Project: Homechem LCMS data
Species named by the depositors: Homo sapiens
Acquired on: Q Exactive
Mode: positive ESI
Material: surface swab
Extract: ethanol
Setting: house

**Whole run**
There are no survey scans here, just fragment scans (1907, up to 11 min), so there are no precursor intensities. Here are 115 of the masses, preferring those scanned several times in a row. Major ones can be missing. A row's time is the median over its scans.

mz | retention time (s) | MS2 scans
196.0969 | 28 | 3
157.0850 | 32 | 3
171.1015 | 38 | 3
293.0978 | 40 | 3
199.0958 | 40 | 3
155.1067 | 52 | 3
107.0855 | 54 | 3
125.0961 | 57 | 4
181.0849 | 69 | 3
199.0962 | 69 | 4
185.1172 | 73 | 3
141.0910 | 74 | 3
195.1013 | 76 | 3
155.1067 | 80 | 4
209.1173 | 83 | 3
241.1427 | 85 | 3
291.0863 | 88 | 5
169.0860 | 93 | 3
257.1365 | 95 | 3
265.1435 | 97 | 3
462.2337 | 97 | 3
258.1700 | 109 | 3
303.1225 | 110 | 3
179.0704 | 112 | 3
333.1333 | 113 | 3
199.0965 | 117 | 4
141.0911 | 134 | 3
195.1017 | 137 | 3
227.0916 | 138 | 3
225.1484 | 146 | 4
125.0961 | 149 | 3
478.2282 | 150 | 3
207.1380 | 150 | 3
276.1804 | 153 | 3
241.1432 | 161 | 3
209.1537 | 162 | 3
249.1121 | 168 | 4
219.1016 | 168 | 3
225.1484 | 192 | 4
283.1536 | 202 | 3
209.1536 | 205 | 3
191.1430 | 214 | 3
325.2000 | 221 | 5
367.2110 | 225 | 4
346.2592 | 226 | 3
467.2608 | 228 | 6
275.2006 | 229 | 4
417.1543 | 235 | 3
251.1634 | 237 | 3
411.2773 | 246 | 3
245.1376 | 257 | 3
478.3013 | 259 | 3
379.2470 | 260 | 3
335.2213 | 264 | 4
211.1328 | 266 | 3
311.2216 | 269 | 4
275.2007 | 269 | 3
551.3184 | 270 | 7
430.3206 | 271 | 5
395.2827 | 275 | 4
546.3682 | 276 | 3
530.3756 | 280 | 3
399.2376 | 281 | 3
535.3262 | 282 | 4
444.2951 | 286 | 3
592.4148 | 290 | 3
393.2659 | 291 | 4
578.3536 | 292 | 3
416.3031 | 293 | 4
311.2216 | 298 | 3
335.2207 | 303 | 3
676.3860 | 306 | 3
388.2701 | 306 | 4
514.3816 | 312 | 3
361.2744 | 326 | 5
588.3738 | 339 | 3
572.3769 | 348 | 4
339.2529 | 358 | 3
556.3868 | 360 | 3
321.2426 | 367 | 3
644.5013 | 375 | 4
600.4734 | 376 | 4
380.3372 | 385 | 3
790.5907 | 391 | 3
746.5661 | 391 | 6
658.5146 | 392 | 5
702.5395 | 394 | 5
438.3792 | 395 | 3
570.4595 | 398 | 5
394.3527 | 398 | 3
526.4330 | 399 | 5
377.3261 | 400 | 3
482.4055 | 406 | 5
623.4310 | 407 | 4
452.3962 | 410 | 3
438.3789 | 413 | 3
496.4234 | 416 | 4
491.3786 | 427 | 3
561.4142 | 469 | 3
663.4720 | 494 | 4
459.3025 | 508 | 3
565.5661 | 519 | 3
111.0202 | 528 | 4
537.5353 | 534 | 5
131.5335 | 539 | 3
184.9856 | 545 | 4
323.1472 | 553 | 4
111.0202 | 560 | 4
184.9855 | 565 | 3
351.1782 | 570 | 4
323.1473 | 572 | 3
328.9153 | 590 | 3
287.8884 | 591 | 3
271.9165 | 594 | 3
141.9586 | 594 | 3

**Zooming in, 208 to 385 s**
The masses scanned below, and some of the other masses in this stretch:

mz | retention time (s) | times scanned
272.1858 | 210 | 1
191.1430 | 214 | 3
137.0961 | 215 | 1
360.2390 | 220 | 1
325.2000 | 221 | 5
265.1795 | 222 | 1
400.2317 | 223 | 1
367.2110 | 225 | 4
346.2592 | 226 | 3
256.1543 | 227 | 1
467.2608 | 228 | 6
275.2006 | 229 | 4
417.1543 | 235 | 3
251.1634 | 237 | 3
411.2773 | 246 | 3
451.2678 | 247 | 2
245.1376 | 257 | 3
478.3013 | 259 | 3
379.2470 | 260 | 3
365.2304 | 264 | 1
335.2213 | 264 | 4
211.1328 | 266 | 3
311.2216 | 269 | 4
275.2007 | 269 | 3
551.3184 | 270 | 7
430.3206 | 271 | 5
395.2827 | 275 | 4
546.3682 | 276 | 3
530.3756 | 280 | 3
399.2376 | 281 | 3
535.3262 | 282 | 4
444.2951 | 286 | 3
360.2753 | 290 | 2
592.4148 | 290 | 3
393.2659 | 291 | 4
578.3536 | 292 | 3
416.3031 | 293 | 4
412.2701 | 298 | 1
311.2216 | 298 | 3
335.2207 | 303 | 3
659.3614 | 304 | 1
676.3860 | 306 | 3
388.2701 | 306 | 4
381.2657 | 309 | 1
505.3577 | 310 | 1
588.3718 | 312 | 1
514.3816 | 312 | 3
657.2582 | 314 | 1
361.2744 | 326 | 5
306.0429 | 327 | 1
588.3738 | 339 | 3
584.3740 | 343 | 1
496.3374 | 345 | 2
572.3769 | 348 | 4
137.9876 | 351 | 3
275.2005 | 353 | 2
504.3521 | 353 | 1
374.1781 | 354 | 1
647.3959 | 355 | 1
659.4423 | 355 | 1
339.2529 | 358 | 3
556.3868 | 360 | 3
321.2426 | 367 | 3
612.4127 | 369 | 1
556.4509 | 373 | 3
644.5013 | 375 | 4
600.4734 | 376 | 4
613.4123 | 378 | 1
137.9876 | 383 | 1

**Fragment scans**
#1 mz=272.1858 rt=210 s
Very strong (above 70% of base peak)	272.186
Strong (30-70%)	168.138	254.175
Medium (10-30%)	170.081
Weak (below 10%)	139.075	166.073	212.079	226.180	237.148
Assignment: Ion formula C14H26NO4+; adduct and structure open.
Peak formulas, by exact mass: 139.075: C8H11O2+; 168.138: C10H18NO+; 170.081: C8H12NO3+; 226.180: C13H24NO2+; 237.148: C14H21O3+; 254.175: C14H24NO3+; 272.186: C14H26NO4+ precursor

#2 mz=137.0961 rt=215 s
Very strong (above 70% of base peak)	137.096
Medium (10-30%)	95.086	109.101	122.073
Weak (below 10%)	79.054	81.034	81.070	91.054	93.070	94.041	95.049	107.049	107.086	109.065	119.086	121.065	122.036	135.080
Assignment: Ion formula C9H13O+; adduct and structure open.
Peak formulas, by exact mass: 79.054: C6H7+; 81.034: C5H5O+; 81.070: C6H9+; 91.054: C7H7+; 93.070: C7H9+; 95.049: C6H7O+; 95.086: C7H11+; 107.049: C7H7O+; 107.086: C8H11+; 109.065: C7H9O+; 109.101: C8H13+; 119.086: C9H11+; 121.065: C8H9O+; 122.073: C8H10O+•; 137.096: C9H13O+ precursor

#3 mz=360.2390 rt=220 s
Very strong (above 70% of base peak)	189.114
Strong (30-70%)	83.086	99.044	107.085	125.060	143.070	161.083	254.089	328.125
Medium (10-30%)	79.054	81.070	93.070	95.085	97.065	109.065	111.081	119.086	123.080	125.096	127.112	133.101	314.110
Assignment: Ion formula C18H34NO6+; adduct and structure open.
Peak formulas, by exact mass: 79.054: C6H7+; 81.070: C6H9+; 83.086: C6H11+; 93.070: C7H9+; 95.085: C7H11+; 97.065: C6H9O+; 99.044: C5H7O2+; 107.085: C8H11+; 109.065: C7H9O+; 111.081: C7H11O+; 119.086: C9H11+; 125.060: C7H9O2+; 127.112: C8H15O+; 143.070: C7H11O3+; 161.083: C10H11NO+•; 189.114: C12H15NO+•

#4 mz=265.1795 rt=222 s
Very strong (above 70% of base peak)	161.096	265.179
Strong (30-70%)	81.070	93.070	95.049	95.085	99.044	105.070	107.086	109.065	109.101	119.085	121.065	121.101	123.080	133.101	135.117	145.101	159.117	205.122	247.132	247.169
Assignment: Ion formula C16H25O3+; adduct and structure open.
Peak formulas, by exact mass: 81.070: C6H9+; 93.070: C7H9+; 95.049: C6H7O+; 95.085: C7H11+; 99.044: C5H7O2+; 105.070: C8H9+; 107.086: C8H11+; 109.065: C7H9O+; 109.101: C8H13+; 119.085: C9H11+; 121.065: C8H9O+; 135.117: C10H15+; 145.101: C11H13+; 159.117: C12H15+; 161.096: C11H13O+; 205.122: C13H17O2+; 247.169: C16H23O2+; 265.179: C16H25O3+ precursor

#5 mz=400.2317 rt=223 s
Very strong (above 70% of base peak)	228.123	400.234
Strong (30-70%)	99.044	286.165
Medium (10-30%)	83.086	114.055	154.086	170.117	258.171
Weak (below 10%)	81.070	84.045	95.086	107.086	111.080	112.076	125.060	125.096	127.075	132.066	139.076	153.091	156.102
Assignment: Tentative composition C20H34NO7+.
Peak formulas, by exact mass: 81.070: C6H9+; 83.086: C6H11+; 84.045: C4H6NO+; 95.086: C7H11+; 99.044: C5H7O2+; 107.086: C8H11+; 111.080: C7H11O+; 112.076: C6H10NO+; 114.055: C5H8NO2+; 125.060: C7H9O2+; 127.075: C7H11O2+; 132.066: C5H10NO3+; 139.076: C8H11O2+; 153.091: C9H13O2+; 154.086: C8H12NO2+; 156.102: C8H14NO2+; 170.117: C9H16NO2+; 228.123: C11H18NO4+; 258.171: C13H24NO4+; 286.165: C14H24NO5+; 400.234: C20H34NO7+ precursor

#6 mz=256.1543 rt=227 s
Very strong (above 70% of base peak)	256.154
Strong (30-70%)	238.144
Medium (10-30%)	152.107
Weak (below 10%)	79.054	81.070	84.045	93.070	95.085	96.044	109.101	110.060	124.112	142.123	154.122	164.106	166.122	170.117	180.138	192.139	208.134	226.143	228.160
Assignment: Ion C13H22NO4+, likely [M+H]+ of C13H21NO4; structure open.
Peak formulas, by exact mass: 79.054: C6H7+; 81.070: C6H9+; 84.045: C4H6NO+; 93.070: C7H9+; 95.085: C7H11+; 96.044: C5H6NO+; 109.101: C8H13+; 110.060: C6H8NO+; 124.112: C8H14N+; 142.123: C8H16NO+; 152.107: C9H14NO+; 154.122: C9H16NO+; 164.106: C10H14NO+; 166.122: C10H16NO+; 170.117: C9H16NO2+; 180.138: C11H18NO+; 192.139: C12H18NO+; 226.143: C12H20NO3+; 228.160: C12H22NO3+; 238.144: C13H20NO3+; 256.154: C13H22NO4+ precursor

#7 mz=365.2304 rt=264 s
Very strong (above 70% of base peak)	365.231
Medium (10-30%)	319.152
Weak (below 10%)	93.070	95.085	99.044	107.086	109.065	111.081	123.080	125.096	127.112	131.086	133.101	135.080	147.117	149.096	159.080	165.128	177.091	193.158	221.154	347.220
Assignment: Tentative composition C21H33O5+.
Peak formulas, by exact mass: 93.070: C7H9+; 95.085: C7H11+; 99.044: C5H7O2+; 107.086: C8H11+; 109.065: C7H9O+; 111.081: C7H11O+; 127.112: C8H15O+; 131.086: C10H11+; 147.117: C11H15+; 149.096: C10H13O+; 159.080: C11H11O+; 165.128: C11H17O+; 177.091: C11H13O2+; 193.158: C13H21O+; 221.154: C14H21O2+; 365.231: C21H33O5+ precursor

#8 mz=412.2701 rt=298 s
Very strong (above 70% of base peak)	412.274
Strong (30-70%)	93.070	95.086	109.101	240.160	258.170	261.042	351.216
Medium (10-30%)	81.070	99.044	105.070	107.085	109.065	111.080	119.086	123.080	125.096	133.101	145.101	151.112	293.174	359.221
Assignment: Tentative formulas, best first: C22H38NO6+, score 0.52. If C22H38NO6+: assigned ions: 359.221 C22H31O4+, 351.216 C20H31O5+, 293.174 C17H25O4+, 258.170 C13H24NO4+, 240.160 C13H22NO3+, 151.112 C10H15O+, 145.101 C11H13+, 119.086 C9H11+, 111.080 C7H11O+, 109.101 C8H13+, 109.065 C7H9O+, 107.085 C8H11+, 105.070 C8H9+, 99.044 C5H7O2+, 95.086 C7H11+, 93.070 C7H9+, 81.070 C6H9+. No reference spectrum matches.

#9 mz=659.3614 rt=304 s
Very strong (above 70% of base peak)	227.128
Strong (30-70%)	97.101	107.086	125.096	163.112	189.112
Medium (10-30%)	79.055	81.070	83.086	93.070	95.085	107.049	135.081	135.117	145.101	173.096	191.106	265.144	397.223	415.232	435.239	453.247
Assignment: Fragments with one fitting formula: 163.112 C11H15O+, 145.101 C11H13+, 135.117 C10H15+, 107.086 C8H11+, 107.049 C7H7O+, 97.101 C7H13+, 95.085 C7H11+, 93.070 C7H9+, 83.086 C6H11+, 81.070 C6H9+, 79.055 C6H7+. Tentative formulas, best first: C33H55O13+, score 0.14; C37H55O8S+, score 0.08. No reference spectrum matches.

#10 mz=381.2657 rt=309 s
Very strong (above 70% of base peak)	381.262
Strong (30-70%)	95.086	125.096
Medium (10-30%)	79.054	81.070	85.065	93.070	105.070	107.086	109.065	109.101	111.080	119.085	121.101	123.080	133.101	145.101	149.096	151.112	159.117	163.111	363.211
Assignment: Tentative composition C22H37O5+.
Peak formulas, by exact mass: 79.054: C6H7+; 81.070: C6H9+; 85.065: C5H9O+; 93.070: C7H9+; 95.086: C7H11+; 105.070: C8H9+; 107.086: C8H11+; 109.065: C7H9O+; 109.101: C8H13+; 111.080: C7H11O+; 119.085: C9H11+; 145.101: C11H13+; 149.096: C10H13O+; 151.112: C10H15O+; 159.117: C12H15+; 163.111: C11H15O+; 381.262: C22H37O5+ precursor

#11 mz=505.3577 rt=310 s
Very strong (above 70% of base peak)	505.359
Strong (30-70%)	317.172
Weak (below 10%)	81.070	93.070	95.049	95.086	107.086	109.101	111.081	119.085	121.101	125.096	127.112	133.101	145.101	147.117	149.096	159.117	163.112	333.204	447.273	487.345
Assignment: Fragments with one fitting formula: 163.112 C11H15O+, 159.117 C12H15+, 149.096 C10H13O+, 147.117 C11H15+, 145.101 C11H13+, 127.112 C8H15O+, 119.085 C9H11+, 111.081 C7H11O+, 109.101 C8H13+, 107.086 C8H11+, 95.086 C7H11+, 95.049 C6H7O+, 93.070 C7H9+, 81.070 C6H9+. No confident formula. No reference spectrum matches.

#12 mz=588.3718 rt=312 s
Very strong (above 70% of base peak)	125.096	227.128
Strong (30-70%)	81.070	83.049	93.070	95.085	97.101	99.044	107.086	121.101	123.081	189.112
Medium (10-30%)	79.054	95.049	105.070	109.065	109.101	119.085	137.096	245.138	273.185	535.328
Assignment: Ion C30H54NO10+, likely [M+NH4]+ of C30H50O10; structure open.
Peak formulas, by exact mass: 79.054: C6H7+; 81.070: C6H9+; 83.049: C5H7O+; 93.070: C7H9+; 95.049: C6H7O+; 95.085: C7H11+; 97.101: C7H13+; 99.044: C5H7O2+; 105.070: C8H9+; 107.086: C8H11+; 109.065: C7H9O+; 109.101: C8H13+; 119.085: C9H11+; 137.096: C9H13O+; 189.112: C9H17O4+; 227.128: C12H19O4+; 245.138: C12H21O5+; 273.185: C18H25O2+; 535.328: C30H47O8+

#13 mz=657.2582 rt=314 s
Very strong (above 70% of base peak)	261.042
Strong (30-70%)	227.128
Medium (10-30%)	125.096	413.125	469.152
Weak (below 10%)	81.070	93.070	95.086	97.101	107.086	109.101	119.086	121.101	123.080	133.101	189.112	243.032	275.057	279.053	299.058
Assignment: Fragments with one fitting formula: 107.086 C8H11+, 97.101 C7H13+, 95.086 C7H11+, 93.070 C7H9+. No confident formula. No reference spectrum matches.

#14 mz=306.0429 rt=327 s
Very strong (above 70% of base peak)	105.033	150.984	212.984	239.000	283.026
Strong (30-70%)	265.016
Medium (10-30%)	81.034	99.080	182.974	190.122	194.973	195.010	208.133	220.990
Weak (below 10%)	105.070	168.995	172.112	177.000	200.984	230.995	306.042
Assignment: Reads as iron adduct ion (FeC13H16NO4+).

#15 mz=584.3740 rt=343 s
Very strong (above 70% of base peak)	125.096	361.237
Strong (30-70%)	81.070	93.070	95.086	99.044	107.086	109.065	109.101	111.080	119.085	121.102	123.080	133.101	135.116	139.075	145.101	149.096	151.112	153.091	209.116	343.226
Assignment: Tentative formulas, best first: C38H50NO4+, score 0.65. If C38H50NO4+: fragment formulas: 361.237 C22H33O4+, 343.226 C22H31O3+, 209.116 C12H17O3+, 153.091 C9H13O2+, 151.112 C10H15O+, 149.096 C10H13O+, 145.101 C11H13+, 139.075 C8H11O2+, 135.116 C10H15+, 119.085 C9H11+, 111.080 C7H11O+, 109.101 C8H13+, 109.065 C7H9O+, 107.086 C8H11+, 99.044 C5H7O2+, 95.086 C7H11+, 93.070 C7H9+, 81.070 C6H9+. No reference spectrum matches. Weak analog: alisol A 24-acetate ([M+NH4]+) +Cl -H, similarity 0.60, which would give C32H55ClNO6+.

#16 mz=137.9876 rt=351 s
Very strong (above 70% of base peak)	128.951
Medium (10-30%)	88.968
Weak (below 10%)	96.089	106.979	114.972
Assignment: Likely inorganic or metal-containing ion.

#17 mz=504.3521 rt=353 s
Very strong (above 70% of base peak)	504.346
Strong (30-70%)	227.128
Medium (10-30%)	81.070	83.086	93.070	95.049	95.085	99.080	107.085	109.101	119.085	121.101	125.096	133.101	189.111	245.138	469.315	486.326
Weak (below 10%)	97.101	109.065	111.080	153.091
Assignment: Neutral losses: H2O + NH3 to 469.315. Fragments with one fitting formula: 119.085 C9H11+, 111.080 C7H11O+, 109.101 C8H13+, 109.065 C7H9O+, 107.085 C8H11+, 99.080 C6H11O+, 97.101 C7H13+, 95.085 C7H11+, 95.049 C6H7O+, 93.070 C7H9+, 83.086 C6H11+, 81.070 C6H9+. Tentative formulas, best first: C26H50NO8+, score 0.42. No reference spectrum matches.

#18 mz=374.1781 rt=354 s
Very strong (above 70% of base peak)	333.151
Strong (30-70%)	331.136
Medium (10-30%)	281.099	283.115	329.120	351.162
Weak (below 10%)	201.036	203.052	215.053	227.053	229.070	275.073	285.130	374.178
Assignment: Reads as iron adduct ion (FeC17H35N2OCl+).

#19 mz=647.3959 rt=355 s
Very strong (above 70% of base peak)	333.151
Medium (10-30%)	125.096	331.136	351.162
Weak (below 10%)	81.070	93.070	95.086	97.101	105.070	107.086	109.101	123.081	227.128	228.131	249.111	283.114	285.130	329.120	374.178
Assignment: Fragments with one fitting formula: 107.086 C8H11+, 97.101 C7H13+, 95.086 C7H11+, 93.070 C7H9+, 81.070 C6H9+. No confident formula. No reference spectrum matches.

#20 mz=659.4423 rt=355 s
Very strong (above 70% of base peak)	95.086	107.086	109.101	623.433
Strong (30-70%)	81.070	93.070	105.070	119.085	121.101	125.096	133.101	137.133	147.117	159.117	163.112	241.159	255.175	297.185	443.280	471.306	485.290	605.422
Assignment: Fragments with one fitting formula: 163.112 C11H15O+, 159.117 C12H15+, 147.117 C11H15+, 137.133 C10H17+, 119.085 C9H11+, 109.101 C8H13+, 107.086 C8H11+, 105.070 C8H9+, 95.086 C7H11+, 93.070 C7H9+, 81.070 C6H9+. No confident formula. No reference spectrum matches.

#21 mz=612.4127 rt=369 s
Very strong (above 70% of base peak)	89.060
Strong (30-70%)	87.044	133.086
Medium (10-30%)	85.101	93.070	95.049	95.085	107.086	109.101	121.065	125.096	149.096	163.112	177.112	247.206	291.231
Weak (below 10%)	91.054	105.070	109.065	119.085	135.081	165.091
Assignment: Fragments with one fitting formula: 165.091 C10H13O2+, 163.112 C11H15O+, 149.096 C10H13O+, 121.065 C8H9O+, 119.085 C9H11+, 109.101 C8H13+, 109.065 C7H9O+, 107.086 C8H11+, 105.070 C8H9+, 95.085 C7H11+, 95.049 C6H7O+, 93.070 C7H9+, 91.054 C7H7+, 89.060 C4H9O2+, 87.044 C4H7O2+, 85.101 C6H13+. Commonly read as 89.060 (polyethylene glycol unit), though other structures fit. Tentative formulas, best first: C33H58NO9+, score 0.17. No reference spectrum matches.

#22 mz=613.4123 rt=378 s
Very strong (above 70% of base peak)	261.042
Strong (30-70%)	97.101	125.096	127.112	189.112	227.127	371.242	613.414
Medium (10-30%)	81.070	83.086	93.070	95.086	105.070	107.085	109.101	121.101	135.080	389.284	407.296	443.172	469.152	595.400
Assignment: Tentative composition C37H57O7+. This scan alone may not settle the call.
Peak formulas, by exact mass: 81.070: C6H9+; 83.086: C6H11+; 93.070: C7H9+; 95.086: C7H11+; 97.101: C7H13+; 105.070: C8H9+; 107.085: C8H11+; 109.101: C8H13+; 127.112: C8H15O+; 189.112: C9H17O4+; 227.127: C12H19O4+; 371.242: C20H35O6+; 389.284: C28H37O+; 407.296: C28H39O2+; 595.400: C37H55O6+; 613.414: C37H57O7+ precursor

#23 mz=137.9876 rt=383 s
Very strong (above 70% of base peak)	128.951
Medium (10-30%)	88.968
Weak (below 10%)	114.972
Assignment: Likely inorganic or metal-containing ion.

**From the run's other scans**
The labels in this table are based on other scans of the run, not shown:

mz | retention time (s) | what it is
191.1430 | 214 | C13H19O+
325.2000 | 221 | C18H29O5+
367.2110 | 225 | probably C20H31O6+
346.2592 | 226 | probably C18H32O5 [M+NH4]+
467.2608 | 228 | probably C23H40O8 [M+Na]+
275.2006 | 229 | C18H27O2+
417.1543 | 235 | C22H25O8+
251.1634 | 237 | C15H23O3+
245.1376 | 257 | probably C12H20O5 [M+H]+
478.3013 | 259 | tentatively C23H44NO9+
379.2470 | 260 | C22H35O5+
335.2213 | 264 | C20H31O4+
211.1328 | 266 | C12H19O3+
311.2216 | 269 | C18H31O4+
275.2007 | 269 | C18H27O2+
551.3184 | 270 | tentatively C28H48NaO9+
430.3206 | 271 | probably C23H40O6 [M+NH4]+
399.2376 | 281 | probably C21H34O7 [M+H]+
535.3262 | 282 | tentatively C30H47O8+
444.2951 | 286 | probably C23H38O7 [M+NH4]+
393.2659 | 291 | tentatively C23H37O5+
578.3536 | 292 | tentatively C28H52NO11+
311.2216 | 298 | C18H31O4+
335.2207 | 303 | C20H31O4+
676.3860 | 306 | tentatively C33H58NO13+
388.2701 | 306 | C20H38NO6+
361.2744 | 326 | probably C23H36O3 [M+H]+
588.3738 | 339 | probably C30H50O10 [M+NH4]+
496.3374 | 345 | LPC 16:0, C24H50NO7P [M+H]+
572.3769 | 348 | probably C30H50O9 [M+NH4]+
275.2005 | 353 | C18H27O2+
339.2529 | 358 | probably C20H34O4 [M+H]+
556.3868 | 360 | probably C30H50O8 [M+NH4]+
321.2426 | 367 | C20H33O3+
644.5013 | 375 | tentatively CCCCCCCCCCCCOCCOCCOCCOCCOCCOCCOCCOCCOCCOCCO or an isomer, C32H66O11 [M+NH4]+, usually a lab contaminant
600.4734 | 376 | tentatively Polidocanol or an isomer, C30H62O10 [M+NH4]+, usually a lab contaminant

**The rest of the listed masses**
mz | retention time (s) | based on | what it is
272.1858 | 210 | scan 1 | C14H26NO4+
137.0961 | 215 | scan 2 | C9H13O+
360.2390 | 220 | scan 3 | C18H34NO6+
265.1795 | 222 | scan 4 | C16H25O3+
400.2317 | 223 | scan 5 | tentatively C20H34NO7+
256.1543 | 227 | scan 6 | probably C13H21NO4 [M+H]+
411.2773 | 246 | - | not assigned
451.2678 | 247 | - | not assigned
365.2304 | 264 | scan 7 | tentatively C21H33O5+
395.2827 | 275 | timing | probably [M+H-H2O]+ of the molecule that gives 430.3206 (C23H40O6)
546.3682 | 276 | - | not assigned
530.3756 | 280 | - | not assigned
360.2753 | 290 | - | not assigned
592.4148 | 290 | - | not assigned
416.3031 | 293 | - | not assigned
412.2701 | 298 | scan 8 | not assigned
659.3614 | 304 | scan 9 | not assigned
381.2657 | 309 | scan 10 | tentatively C22H37O5+
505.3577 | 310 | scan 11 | not assigned
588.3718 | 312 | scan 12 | probably C30H50O10 [M+NH4]+
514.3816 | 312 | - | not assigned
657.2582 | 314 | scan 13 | not assigned
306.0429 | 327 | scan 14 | probably an iron adduct ion
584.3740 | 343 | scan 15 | not assigned
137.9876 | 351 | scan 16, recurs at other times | probably an inorganic or metal-containing ion (perhaps background, or a peak's tail)
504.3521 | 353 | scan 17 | not assigned
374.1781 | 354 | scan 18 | probably an iron adduct ion
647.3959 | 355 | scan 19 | not assigned
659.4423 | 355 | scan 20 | not assigned
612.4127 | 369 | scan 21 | not assigned
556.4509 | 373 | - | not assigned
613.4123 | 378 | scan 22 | tentatively C37H57O7+
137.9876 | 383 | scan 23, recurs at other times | probably an inorganic or metal-containing ion (perhaps background, or a peak's tail)

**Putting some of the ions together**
- At 271 s, 2 masses probably come from one molecule, C23H40O6: 430.3206 [M+NH4]+ and 395.2827 [M+H-H2O]+.